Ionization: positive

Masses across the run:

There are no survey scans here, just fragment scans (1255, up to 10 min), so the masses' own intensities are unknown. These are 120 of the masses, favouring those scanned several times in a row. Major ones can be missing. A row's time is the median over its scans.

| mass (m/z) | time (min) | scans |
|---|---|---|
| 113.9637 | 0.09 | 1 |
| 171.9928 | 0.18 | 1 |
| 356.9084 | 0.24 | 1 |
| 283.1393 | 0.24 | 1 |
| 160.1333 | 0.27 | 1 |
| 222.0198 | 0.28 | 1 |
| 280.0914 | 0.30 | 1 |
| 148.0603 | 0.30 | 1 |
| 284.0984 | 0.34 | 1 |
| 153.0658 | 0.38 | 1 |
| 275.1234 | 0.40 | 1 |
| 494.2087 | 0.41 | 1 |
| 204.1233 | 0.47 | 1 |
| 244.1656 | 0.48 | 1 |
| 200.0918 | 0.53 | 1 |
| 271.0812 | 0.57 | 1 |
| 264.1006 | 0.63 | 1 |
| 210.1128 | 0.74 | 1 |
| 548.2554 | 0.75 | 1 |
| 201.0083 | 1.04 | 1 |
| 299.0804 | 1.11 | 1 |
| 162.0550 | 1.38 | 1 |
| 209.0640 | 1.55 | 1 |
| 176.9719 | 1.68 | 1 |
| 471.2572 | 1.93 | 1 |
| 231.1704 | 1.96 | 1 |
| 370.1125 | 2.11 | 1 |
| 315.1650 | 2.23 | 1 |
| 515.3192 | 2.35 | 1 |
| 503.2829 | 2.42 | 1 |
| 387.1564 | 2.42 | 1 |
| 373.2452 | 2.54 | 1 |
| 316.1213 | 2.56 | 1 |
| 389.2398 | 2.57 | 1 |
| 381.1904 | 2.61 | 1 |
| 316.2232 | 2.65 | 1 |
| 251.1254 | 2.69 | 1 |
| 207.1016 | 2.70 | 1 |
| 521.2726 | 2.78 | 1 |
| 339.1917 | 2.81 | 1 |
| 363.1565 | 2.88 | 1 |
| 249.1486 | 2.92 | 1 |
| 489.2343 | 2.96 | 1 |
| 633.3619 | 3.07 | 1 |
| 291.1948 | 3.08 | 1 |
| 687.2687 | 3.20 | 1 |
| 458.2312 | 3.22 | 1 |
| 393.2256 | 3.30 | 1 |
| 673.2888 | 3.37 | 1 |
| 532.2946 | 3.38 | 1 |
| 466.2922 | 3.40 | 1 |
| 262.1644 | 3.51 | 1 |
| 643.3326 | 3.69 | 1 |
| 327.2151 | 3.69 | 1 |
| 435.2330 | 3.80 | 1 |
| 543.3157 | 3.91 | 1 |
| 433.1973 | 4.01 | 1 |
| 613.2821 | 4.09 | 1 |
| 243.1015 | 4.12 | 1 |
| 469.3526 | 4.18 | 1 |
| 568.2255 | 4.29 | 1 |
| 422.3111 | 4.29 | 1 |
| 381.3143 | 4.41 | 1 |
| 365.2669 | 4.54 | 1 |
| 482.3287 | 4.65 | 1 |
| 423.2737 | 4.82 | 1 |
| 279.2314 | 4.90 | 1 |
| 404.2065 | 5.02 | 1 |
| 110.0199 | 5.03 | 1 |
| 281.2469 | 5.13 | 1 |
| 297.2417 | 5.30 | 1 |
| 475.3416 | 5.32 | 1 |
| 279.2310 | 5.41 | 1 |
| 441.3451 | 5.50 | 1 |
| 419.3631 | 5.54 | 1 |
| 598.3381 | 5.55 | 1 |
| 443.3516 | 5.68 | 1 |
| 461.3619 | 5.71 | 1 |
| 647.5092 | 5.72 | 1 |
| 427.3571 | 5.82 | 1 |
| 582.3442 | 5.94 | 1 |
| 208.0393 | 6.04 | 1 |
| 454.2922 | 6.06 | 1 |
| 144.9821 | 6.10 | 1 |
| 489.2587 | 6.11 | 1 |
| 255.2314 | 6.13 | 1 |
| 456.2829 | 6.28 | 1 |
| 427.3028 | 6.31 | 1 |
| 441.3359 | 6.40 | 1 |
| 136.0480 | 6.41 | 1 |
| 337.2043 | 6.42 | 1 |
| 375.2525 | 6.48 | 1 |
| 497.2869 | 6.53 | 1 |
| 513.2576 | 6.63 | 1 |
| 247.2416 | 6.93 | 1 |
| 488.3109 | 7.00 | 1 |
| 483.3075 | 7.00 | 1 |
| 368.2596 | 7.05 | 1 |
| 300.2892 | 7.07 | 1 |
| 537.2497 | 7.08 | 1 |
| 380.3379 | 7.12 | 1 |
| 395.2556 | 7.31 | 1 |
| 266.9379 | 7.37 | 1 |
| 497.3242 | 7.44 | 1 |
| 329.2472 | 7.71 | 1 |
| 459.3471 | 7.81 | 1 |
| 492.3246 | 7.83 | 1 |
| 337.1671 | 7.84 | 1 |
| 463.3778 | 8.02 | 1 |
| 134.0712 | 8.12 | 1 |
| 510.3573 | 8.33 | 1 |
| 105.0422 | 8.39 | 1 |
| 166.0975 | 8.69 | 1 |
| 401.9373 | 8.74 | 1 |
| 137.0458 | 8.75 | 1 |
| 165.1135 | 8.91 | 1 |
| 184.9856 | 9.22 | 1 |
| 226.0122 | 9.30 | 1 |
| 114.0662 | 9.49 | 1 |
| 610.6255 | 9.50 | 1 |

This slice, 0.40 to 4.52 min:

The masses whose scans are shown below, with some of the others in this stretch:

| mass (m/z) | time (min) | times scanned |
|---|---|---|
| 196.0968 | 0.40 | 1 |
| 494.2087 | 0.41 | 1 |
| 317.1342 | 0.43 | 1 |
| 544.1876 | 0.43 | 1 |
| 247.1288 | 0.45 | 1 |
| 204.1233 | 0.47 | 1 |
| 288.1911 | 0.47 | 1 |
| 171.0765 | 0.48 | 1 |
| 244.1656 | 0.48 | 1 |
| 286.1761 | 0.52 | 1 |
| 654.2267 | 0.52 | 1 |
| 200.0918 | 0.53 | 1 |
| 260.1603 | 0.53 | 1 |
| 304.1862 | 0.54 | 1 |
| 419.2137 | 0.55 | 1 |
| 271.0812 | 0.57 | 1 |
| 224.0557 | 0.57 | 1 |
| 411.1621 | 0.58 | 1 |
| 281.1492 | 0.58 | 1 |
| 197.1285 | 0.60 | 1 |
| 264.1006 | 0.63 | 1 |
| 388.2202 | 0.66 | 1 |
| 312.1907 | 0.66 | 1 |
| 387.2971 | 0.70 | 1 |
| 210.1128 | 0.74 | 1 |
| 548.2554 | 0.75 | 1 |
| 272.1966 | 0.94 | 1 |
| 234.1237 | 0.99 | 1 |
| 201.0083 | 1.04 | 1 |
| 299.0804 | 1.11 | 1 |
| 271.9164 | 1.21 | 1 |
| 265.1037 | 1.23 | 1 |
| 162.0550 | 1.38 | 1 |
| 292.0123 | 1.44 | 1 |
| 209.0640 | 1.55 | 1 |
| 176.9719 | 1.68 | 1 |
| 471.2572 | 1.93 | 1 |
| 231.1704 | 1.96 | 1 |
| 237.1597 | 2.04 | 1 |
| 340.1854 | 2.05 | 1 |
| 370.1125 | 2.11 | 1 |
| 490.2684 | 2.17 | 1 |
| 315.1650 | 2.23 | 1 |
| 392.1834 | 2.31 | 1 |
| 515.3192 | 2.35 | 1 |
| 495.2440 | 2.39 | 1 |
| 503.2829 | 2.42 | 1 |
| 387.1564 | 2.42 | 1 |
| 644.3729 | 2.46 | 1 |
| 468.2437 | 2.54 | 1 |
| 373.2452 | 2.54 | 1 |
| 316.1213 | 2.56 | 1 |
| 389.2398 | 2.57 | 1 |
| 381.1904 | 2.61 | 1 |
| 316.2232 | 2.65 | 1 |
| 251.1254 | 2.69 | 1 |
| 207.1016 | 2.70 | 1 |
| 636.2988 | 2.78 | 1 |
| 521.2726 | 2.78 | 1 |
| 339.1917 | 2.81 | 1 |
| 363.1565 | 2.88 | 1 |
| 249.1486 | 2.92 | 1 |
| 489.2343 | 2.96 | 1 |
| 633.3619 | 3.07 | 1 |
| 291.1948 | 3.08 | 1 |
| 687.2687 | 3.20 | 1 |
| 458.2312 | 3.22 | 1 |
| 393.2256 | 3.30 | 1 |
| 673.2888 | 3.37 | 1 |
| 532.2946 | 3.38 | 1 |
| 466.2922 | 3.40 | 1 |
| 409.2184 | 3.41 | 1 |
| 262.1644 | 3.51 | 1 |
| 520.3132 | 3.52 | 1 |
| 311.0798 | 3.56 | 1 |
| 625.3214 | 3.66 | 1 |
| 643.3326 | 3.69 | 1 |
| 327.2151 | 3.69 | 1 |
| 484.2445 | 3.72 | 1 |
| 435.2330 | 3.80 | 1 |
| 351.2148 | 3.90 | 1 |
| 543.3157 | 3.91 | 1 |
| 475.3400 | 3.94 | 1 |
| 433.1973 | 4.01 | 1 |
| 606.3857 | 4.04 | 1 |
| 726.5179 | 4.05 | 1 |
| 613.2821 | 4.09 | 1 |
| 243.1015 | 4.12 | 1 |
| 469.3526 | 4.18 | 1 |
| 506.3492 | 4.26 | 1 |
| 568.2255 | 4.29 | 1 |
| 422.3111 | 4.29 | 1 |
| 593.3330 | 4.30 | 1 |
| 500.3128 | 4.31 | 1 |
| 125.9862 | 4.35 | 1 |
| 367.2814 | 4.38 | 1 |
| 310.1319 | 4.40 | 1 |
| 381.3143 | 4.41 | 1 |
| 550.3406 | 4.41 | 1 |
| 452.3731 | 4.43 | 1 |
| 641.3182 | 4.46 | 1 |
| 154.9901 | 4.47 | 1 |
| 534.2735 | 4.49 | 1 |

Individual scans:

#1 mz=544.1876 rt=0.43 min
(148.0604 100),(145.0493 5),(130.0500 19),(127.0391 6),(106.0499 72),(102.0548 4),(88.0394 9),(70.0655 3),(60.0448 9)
Best ion formula, uncertain: C20H34NO16+.
Peaks:
148.0604: C5H10NO4+
145.0493: C6H9O4+
130.0500: C5H8NO3+
127.0391: C6H7O3+
106.0499: C3H8NO3+
88.0394: C3H6NO2+
60.0448: C2H6NO+

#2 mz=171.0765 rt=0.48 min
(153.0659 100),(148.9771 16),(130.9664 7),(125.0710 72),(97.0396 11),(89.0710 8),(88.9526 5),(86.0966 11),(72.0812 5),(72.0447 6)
Composition C7H11N2O3+; not identified further. May be an in-source fragment.
Peaks:
153.0659: C7H9N2O2+
125.0710: C6H9N2O+
97.0396: C4H5N2O+
89.0710: C3H9N2O+
72.0812: C4H10N+
72.0447: C3H6NO+

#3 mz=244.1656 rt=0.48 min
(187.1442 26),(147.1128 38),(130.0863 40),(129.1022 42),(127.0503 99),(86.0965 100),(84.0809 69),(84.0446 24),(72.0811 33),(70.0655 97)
Likely formula C11H21N3O3 ([M+H]+, ion C11H22N3O3+).
Peaks:
187.1442: C9H19N2O2+
147.1128: C6H15N2O2+
130.0863: C6H12NO2+
129.1022: C6H13N2O+
127.0503: C5H7N2O2+
86.0965: C5H12N+
84.0809: C5H10N+
84.0446: C4H6NO+
72.0811: C4H10N+
70.0655: C4H8N+

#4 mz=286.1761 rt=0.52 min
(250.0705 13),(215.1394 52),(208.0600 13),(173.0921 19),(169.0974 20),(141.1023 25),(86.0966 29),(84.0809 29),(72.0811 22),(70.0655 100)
Likely formula C13H23N3O4 ([M+H]+, ion C13H24N3O4+).
Peaks:
215.1394: C10H19N2O3+
173.0921: C7H13N2O3+
169.0974: C8H13N2O2+
141.1023: C7H13N2O+
86.0966: C5H12N+
84.0809: C5H10N+
72.0811: C4H10N+
70.0655: C4H8N+

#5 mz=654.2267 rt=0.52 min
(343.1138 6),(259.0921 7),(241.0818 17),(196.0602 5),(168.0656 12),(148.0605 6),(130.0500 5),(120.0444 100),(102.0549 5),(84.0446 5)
Likely formula C27H35N5O14 ([M+H]+, ion C27H36N5O14+). Class: Carboxylic acids and derivatives.
Candidates for C27H35N5O14 [M+H]+, with the chance of each:
Nc1ccc(C(=O)NC(CCC(=O)NC(CCC(=O)NC(CCC(=O)NC(CCC(=O)O)C(=O)O)C(=O)O)C(=O)O)C(=O)O)cc1 (in silico) 22%
none of these 78%
Peaks:
343.1138: C14H19N2O8+
259.0921: C10H15N2O6+
241.0818: C10H13N2O5+
196.0602: C9H10NO4+
168.0656: C8H10NO3+
148.0605: C5H10NO4+
130.0500: C5H8NO3+
120.0444: C7H6NO+
102.0549: C4H8NO2+
84.0446: C4H6NO+

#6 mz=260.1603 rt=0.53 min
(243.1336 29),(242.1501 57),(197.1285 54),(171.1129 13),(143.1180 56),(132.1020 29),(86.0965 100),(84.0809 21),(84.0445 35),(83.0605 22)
Likely formula C11H21N3O4 ([M+H]+, ion C11H22N3O4+). Class: Carboxylic acids and derivatives.
Candidates for C11H21N3O4 [M+H]+, with the chance of each:
Gln-Ile, CCC(C)C(NC(=O)C(N)CCC(N)=O)C(=O)O 10%
Gln-Leu, CC(C)CC(NC(=O)C(N)CCC(N)=O)C(=O)O 6%
none of these 84%
Peaks:
243.1336: C11H19N2O4+
242.1501: C11H20N3O3+
197.1285: C10H17N2O2+
171.1129: C8H15N2O2+
143.1180: C7H15N2O+
132.1020: C6H14NO2+
86.0965: C5H12N+
84.0809: C5H10N+
84.0445: C4H6NO+
83.0605: C4H7N2+

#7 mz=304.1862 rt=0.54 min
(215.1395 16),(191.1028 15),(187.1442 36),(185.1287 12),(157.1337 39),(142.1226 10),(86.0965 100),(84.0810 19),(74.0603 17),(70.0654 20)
Likely formula C13H25N3O5 ([M+H]+, ion C13H26N3O5+).
Candidates for C13H25N3O5 [M+H]+, with the chance of each:
Ile-Ala-Thr, CCC(C)C(N)C(=O)NC(C)C(=O)NC(C(=O)O)C(C)O 24%
Leu-Ala-Thr, CC(C)CC(N)C(=O)NC(C)C(=O)NC(C(=O)O)C(C)O 6%
none of these 70%
Peaks:
215.1395: C10H19N2O3+
191.1028: C7H15N2O4+
187.1442: C9H19N2O2+
185.1287: C9H17N2O2+
157.1337: C8H17N2O+
142.1226: C8H16NO+
86.0965: C5H12N+
84.0810: C5H10N+
74.0603: C3H8NO+
70.0654: C4H8N+

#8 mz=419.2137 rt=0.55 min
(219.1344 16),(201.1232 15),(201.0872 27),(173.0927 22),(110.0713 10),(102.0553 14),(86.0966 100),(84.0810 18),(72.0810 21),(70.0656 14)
Likely formula C17H30N4O8 ([M+H]+, ion C17H31N4O8+). Class: Polypeptides.
Peaks:
219.1344: C9H19N2O4+
201.1232: C9H17N2O3+
201.0872: C8H13N2O4+
173.0927: C7H13N2O3+
110.0713: C5H8N3+
102.0553: C4H8NO2+
86.0966: C5H12N+
84.0810: C5H10N+
72.0810: C4H10N+
70.0656: C4H8N+

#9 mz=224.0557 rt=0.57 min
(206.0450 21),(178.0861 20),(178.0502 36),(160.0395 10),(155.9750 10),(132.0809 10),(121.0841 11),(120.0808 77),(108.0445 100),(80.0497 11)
Likely formula C10H9NO5 ([M+H]+, ion C10H10NO5+).
Candidates for C10H9NO5 [M+H]+, with the chance of each:
O=Cc1ccc2n1C(CC(=O)O)C(=O)OC2 (in silico) 9%
O=C1C=CC(=NC(CC(=O)O)C(=O)O)C=C1 (in silico) 4%
none of these 87%
Peaks:
206.0450: C10H8NO4+
178.0502: C9H8NO3+
160.0395: C9H6NO2+
108.0445: C6H6NO+
80.0497: C5H6N+

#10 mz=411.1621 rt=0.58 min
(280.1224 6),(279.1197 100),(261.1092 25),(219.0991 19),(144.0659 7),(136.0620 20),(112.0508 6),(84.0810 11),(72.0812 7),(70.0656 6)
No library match. Tentative formulas, best first: C16H23N6O7+ 0.43. Losses from the precursor: C5H8O4 to 279.1197. By mass alone: 144.0659 C6H10NO3+, 136.0620 C5H6N5+, 112.0508 C4H6N3O+, 84.0810 C5H10N+, 72.0812 C4H10N+, 70.0656 C4H8N+.

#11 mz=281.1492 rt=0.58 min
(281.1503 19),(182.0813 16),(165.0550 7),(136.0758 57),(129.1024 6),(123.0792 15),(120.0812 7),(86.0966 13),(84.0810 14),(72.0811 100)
Formula C14H20N2O4, ion [M+H]+. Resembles Val-Tyr (O=C(O)C(Cc1ccc(O)cc1)NC(=O)C(N)C(C)C) but not peak for peak; possibly an isomer.
Peaks:
281.1503: C14H21N2O4+ (precursor)
182.0813: C9H12NO3+
165.0550: C9H9O3+
136.0758: C8H10NO+
72.0811: C4H10N+

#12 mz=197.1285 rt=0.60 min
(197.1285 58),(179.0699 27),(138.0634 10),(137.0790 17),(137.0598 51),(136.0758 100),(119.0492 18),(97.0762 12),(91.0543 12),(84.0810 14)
Composition C10H17N2O2+; not identified further.
Peaks:
197.1285: C10H17N2O2+ (precursor)
137.0598: C8H9O2+
136.0758: C8H10NO+
119.0492: C8H7O+
97.0762: C5H9N2+
91.0543: C7H7+
84.0810: C5H10N+

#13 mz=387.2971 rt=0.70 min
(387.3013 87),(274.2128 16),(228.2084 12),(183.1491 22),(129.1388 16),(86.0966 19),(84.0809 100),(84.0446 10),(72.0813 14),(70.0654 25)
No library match. Tentative formulas, best first: C19H39N4O4+ 0.19. By mass alone: 129.1388 C7H17N2+, 86.0966 C5H12N+, 84.0809 C5H10N+, 84.0446 C4H6NO+, 72.0813 C4H10N+, 70.0654 C4H8N+.

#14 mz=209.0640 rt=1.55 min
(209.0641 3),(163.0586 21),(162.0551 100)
Likely formula C10H9NO4 ([M+H]+, ion C10H10NO4+). The selected precursor is its M+1 isotope peak.

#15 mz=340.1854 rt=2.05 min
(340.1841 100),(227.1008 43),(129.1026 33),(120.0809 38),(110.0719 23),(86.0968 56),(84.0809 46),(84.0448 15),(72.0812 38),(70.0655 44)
Best ion formula, uncertain: C14H27N3NaO5+. Another ion of the same compound would help confirm this.
Peaks:
340.1841: C14H27N3NaO5+ (precursor)
227.1008: C8H16N2NaO4+
129.1026: C6H13N2O+
120.0809: C8H10N+
110.0719: C5H8N3+
86.0968: C5H12N+
84.0809: C5H10N+
84.0448: C4H6NO+
72.0812: C4H10N+
70.0655: C4H8N+

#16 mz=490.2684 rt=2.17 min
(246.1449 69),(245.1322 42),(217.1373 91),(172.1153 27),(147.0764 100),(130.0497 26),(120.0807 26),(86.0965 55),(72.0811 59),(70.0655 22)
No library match. No confident formula. By mass alone: 147.0764 C5H11N2O3+, 130.0497 C5H8NO3+, 120.0807 C8H10N+, 86.0965 C5H12N+, 72.0811 C4H10N+, 70.0655 C4H8N+.

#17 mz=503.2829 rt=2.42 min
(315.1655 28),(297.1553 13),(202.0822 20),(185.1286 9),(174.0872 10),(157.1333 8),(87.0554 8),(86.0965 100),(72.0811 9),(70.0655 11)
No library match. No confident formula. By mass alone: 174.0872 C6H12N3O3+, 87.0554 C3H7N2O+, 86.0965 C5H12N+, 72.0811 C4H10N+, 70.0655 C4H8N+.

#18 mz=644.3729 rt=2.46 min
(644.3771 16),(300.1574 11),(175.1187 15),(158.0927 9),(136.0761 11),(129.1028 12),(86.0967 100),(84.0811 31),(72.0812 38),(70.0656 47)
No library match. No confident formula. By mass alone: 158.0927 C6H12N3O2+, 136.0761 C8H10NO+, 129.1028 C6H13N2O+, 86.0967 C5H12N+, 84.0811 C5H10N+, 72.0812 C4H10N+, 70.0656 C4H8N+.

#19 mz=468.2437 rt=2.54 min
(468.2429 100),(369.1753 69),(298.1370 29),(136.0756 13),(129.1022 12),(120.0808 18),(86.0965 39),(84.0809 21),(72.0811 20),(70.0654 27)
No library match. No confident formula. By mass alone: 136.0756 C8H10NO+, 129.1022 C6H13N2O+, 120.0808 C8H10N+, 86.0965 C5H12N+, 84.0809 C5H10N+, 72.0811 C4H10N+, 70.0654 C4H8N+.

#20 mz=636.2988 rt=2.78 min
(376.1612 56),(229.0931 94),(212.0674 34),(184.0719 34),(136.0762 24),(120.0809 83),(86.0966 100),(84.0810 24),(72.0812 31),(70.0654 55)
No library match. No confident formula. By mass alone: 136.0762 C8H10NO+, 120.0809 C8H10N+, 86.0966 C5H12N+, 84.0810 C5H10N+, 72.0812 C4H10N+, 70.0654 C4H8N+.

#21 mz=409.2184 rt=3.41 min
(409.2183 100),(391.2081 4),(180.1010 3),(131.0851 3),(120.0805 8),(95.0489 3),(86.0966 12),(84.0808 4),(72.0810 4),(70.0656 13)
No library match. No confident formula. Losses from the precursor: H2O to 391.2081. By mass alone: 131.0851 C10H11+, 120.0805 C8H10N+, 86.0966 C5H12N+, 84.0808 C5H10N+, 72.0810 C4H10N+, 70.0656 C4H8N+.

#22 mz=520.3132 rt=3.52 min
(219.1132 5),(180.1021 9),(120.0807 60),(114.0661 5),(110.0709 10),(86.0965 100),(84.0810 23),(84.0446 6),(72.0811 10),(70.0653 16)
Best ion formula, uncertain: C26H42N5O6+.
Peaks:
219.1132: C12H15N2O2+
180.1021: C10H14NO2+
120.0807: C8H10N+
114.0661: C4H8N3O+
110.0709: C5H8N3+
86.0965: C5H12N+
84.0810: C5H10N+
84.0446: C4H6NO+
72.0811: C4H10N+
70.0653: C4H8N+

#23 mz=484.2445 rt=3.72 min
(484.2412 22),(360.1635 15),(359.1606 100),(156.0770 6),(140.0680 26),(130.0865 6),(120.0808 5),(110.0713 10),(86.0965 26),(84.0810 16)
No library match. No confident formula. By mass alone: 156.0770 C6H10N3O2+, 130.0865 C6H12NO2+, 120.0808 C8H10N+, 110.0713 C5H8N3+, 86.0965 C5H12N+, 84.0810 C5H10N+.

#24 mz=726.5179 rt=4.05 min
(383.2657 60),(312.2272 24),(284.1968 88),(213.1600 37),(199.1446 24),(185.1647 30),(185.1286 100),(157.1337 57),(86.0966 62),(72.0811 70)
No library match. No confident formula. By mass alone: 157.1337 C8H17N2O+, 86.0966 C5H12N+, 72.0811 C4H10N+.

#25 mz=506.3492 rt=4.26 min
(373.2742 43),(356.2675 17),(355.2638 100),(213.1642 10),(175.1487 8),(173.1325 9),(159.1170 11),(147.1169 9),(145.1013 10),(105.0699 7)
Likely formula C29H44O6 ([M+NH4]+, ion C29H48NO6+).
Peaks:
373.2742: C24H37O3+
355.2638: C24H35O2+
213.1642: C16H21+
175.1487: C13H19+
173.1325: C13H17+
159.1170: C12H15+
147.1169: C11H15+
145.1013: C11H13+
105.0699: C8H9+

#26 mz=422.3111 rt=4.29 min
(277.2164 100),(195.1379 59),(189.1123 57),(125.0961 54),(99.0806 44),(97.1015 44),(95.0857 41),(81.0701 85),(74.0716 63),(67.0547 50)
Likely the lipid MG 18:1;O3 (C21H40O7, [M+NH4]+).
Peaks:
277.2164: C18H29O2+
195.1379: C12H19O2+
189.1123: C9H17O4+
125.0961: C8H13O+
99.0806: C6H11O+
97.1015: C7H13+
95.0857: C7H11+
81.0701: C6H9+
67.0547: C5H7+

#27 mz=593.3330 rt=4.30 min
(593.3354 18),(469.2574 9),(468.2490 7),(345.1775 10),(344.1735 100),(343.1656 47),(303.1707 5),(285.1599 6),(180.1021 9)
Likely formula C33H44N4O6 ([M+H]+, ion C33H45N4O6+).
Candidates for C33H44N4O6 [M+H]+, with the chance of each:
CCC1=C(C)C(Cc2[nH]c(C=C3N=C(CC4NC(=O)C(C)C4CC)C(C)=C3CCC(=O)O)c(CCC(=O)O)c2C)NC1=O (in silico) 16%
none of these 84%
Peaks:
593.3354: C33H45N4O6+ (precursor)
468.2490: C26H34N3O5+
344.1735: C19H24N2O4+•
343.1656: C19H23N2O4+
303.1707: C17H23N2O3+
285.1599: C17H21N2O2+
180.1021: C10H14NO2+

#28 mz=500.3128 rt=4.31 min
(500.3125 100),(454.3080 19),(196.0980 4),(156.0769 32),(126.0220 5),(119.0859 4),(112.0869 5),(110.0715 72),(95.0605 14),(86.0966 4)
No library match. Tentative formulas, best first: C28H42N3O5+ 0.31. Losses from the precursor: CH2O2 to 454.3080. By mass alone: 156.0769 C6H10N3O2+, 119.0859 C9H11+, 112.0869 C5H10N3+, 110.0715 C5H8N3+, 95.0605 C5H7N2+, 86.0966 C5H12N+.

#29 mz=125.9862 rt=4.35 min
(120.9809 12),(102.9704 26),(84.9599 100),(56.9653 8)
Reads as calcium adduct ion (CaC3H4NO2+).

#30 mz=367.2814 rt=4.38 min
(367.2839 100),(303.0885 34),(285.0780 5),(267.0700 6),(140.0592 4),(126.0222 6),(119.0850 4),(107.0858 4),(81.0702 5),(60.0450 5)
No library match. No confident formula. By mass alone: 119.0850 C9H11+, 107.0858 C8H11+, 81.0702 C6H9+, 60.0450 C2H6NO+.

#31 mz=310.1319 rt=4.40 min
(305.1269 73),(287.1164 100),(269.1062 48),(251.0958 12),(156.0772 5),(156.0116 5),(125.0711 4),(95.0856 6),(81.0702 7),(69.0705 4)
Best ion formula, uncertain: C15H21ClN3O2+. The call may need more than this one scan. Some main peaks are unassigned, so the spectrum may be mixed.

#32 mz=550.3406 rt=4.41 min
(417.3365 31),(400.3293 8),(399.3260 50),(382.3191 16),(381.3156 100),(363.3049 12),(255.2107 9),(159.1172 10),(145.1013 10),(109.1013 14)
Likely formula C27H48O8S ([M+NH4]+, ion C27H52NO8S+).

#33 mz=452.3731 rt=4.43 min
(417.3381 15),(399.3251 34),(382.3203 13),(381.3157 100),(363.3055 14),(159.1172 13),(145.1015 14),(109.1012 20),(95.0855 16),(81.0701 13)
Likely formula C27H46O4 ([M+NH4]+, ion C27H50NO4+). Class: Steroids and steroid derivatives.
Candidates for C27H46O4 [M+NH4]+, with the chance of each:
3alpha,7alpha,12alpha-trihydroxy-5beta-cholestan-26-al, CC(C=O)CCCC(C)C1CCC2C3C(O)CC4CC(O)CCC4(C)C3CC(O)C12C 12%
5-Cholestene-3beta,7alpha,12alpha,25-tetrol, CC(CCCC(C)(C)O)C1CCC2C3C(O)C=C4CC(O)CCC4(C)C3CC(O)C12C 4%
CC(CCC(O)C(C)(C)O)C1CCC2C3C(O)CC4CC(=O)CCC4(C)C3CCC12C 3%
none of these 81%
Peaks:
417.3381: C27H45O3+
399.3251: C27H43O2+
381.3157: C27H41O+
363.3055: C27H39+
159.1172: C12H15+
145.1015: C11H13+
109.1012: C8H13+
95.0855: C7H11+
81.0701: C6H9+

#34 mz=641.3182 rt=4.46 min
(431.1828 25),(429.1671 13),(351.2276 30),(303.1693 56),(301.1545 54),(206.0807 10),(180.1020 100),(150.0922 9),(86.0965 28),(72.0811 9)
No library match. No confident formula. By mass alone: 86.0965 C5H12N+, 72.0811 C4H10N+.

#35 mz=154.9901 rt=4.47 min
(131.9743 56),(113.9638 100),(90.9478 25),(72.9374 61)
Likely inorganic or metal-containing ion.

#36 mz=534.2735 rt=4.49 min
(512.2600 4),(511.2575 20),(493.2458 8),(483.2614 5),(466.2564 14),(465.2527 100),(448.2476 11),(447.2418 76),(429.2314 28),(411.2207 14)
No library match. Tentative formulas, best first: C25H44NO9S+ 0.39.

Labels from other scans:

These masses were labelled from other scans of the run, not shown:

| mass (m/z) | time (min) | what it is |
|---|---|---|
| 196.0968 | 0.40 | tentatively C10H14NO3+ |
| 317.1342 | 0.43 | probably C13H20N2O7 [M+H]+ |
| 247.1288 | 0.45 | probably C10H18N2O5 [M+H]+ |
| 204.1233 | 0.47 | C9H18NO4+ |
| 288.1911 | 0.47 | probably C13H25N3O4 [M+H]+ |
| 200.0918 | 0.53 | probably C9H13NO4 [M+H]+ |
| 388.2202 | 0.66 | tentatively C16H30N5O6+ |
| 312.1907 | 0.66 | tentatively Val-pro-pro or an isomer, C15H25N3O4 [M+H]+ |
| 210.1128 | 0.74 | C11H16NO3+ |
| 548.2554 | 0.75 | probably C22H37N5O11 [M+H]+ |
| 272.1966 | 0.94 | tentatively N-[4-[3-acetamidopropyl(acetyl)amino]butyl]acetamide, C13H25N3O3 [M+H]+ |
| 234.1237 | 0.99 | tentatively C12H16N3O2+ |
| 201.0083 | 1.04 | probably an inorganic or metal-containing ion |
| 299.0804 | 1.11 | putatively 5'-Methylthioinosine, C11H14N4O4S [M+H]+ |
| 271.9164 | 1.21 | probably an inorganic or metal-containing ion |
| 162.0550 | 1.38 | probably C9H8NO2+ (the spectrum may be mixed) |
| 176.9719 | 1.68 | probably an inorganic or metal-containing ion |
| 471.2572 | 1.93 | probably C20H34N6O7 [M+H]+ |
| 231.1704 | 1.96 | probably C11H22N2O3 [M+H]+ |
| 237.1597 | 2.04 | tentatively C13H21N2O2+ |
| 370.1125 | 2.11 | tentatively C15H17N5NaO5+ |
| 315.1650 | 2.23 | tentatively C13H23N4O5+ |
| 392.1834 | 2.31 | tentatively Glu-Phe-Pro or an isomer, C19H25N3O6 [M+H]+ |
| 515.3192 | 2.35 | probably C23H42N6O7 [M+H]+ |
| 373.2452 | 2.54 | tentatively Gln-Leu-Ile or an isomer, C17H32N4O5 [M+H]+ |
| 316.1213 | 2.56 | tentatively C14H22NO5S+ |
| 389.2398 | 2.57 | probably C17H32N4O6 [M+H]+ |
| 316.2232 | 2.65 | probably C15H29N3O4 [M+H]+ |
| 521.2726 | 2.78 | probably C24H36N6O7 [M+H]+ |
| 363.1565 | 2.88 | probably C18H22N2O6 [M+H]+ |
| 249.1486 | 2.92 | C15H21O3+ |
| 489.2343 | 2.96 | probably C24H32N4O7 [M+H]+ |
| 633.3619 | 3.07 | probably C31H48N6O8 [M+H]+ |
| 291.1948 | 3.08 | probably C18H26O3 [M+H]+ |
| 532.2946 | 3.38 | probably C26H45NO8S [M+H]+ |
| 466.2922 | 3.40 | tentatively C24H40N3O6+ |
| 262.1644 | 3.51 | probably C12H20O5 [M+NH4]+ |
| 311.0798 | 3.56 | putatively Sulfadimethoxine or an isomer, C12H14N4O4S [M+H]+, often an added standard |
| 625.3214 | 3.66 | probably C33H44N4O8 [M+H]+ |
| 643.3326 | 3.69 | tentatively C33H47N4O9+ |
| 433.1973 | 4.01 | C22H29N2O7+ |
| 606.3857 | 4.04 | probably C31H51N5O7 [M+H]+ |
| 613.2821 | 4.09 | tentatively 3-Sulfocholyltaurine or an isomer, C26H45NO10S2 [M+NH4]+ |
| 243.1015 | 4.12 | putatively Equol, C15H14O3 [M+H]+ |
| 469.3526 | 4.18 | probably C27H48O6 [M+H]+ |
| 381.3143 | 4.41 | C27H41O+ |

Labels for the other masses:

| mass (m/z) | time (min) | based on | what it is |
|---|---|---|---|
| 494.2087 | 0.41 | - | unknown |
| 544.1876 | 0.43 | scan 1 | tentatively C20H34NO16+ |
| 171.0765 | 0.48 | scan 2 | C7H11N2O3+ |
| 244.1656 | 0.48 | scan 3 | probably C11H21N3O3 [M+H]+ |
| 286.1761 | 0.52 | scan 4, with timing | probably [M+H-H2O]+ of the molecule that gives 304.1862 (C13H25N3O5) |
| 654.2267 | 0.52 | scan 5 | probably C27H35N5O14 [M+H]+ |
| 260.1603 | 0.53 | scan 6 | probably C11H21N3O4 [M+H]+ |
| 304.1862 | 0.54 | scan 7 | probably C13H25N3O5 [M+H]+ |
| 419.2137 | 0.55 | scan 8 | probably C17H30N4O8 [M+H]+ |
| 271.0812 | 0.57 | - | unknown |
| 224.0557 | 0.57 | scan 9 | probably C10H9NO5 [M+H]+ |
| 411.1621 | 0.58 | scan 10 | unknown |
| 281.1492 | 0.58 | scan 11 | tentatively Val-Tyr or an isomer, C14H20N2O4 [M+H]+ |
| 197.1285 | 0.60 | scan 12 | C10H17N2O2+ |
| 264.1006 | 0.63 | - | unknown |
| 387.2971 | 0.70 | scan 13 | unknown |
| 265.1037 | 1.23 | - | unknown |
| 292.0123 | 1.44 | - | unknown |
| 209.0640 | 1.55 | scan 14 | perhaps an isotope peak of C10H10NO4+ |
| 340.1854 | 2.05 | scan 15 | tentatively C14H27N3NaO5+ |
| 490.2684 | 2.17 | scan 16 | unknown |
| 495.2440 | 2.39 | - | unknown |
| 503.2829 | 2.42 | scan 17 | unknown |
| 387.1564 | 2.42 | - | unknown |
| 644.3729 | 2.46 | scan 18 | unknown |
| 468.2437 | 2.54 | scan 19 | unknown |
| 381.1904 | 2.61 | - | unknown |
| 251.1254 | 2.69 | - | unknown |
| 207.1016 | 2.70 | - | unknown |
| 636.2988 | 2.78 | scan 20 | unknown |
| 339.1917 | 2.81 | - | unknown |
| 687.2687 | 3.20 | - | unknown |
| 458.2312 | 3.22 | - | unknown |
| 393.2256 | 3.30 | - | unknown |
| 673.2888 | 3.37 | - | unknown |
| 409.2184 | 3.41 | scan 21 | unknown |
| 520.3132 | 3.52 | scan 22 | tentatively C26H42N5O6+ |
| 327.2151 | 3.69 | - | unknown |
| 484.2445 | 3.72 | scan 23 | unknown |
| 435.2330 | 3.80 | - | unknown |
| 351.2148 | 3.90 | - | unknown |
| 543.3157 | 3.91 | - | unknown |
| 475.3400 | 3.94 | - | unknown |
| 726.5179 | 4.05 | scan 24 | unknown |
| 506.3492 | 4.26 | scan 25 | probably C29H44O6 [M+NH4]+ |
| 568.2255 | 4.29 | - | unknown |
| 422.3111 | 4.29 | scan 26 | likely MG 18:1;O3, C21H40O7 [M+NH4]+ |
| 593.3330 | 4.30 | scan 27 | probably C33H44N4O6 [M+H]+ |
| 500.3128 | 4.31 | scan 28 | unknown |
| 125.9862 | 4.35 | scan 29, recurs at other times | probably a calcium adduct ion (perhaps background, or a peak's tail) |
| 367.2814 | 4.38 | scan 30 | unknown |
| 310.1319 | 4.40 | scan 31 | tentatively C15H21ClN3O2+ (the spectrum may be mixed) |
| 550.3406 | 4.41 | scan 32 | probably C27H48O8S [M+NH4]+ |
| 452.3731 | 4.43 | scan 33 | probably C27H46O4 [M+NH4]+ |
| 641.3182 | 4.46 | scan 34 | unknown |
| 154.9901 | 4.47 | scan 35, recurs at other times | probably an inorganic or metal-containing ion (perhaps background, or a peak's tail) |
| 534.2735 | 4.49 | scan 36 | unknown |

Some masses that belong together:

- At 0.54 min, 2 masses probably come from one molecule, C13H25N3O5: 304.1862 [M+H]+ and 286.1761 [M+H-H2O]+.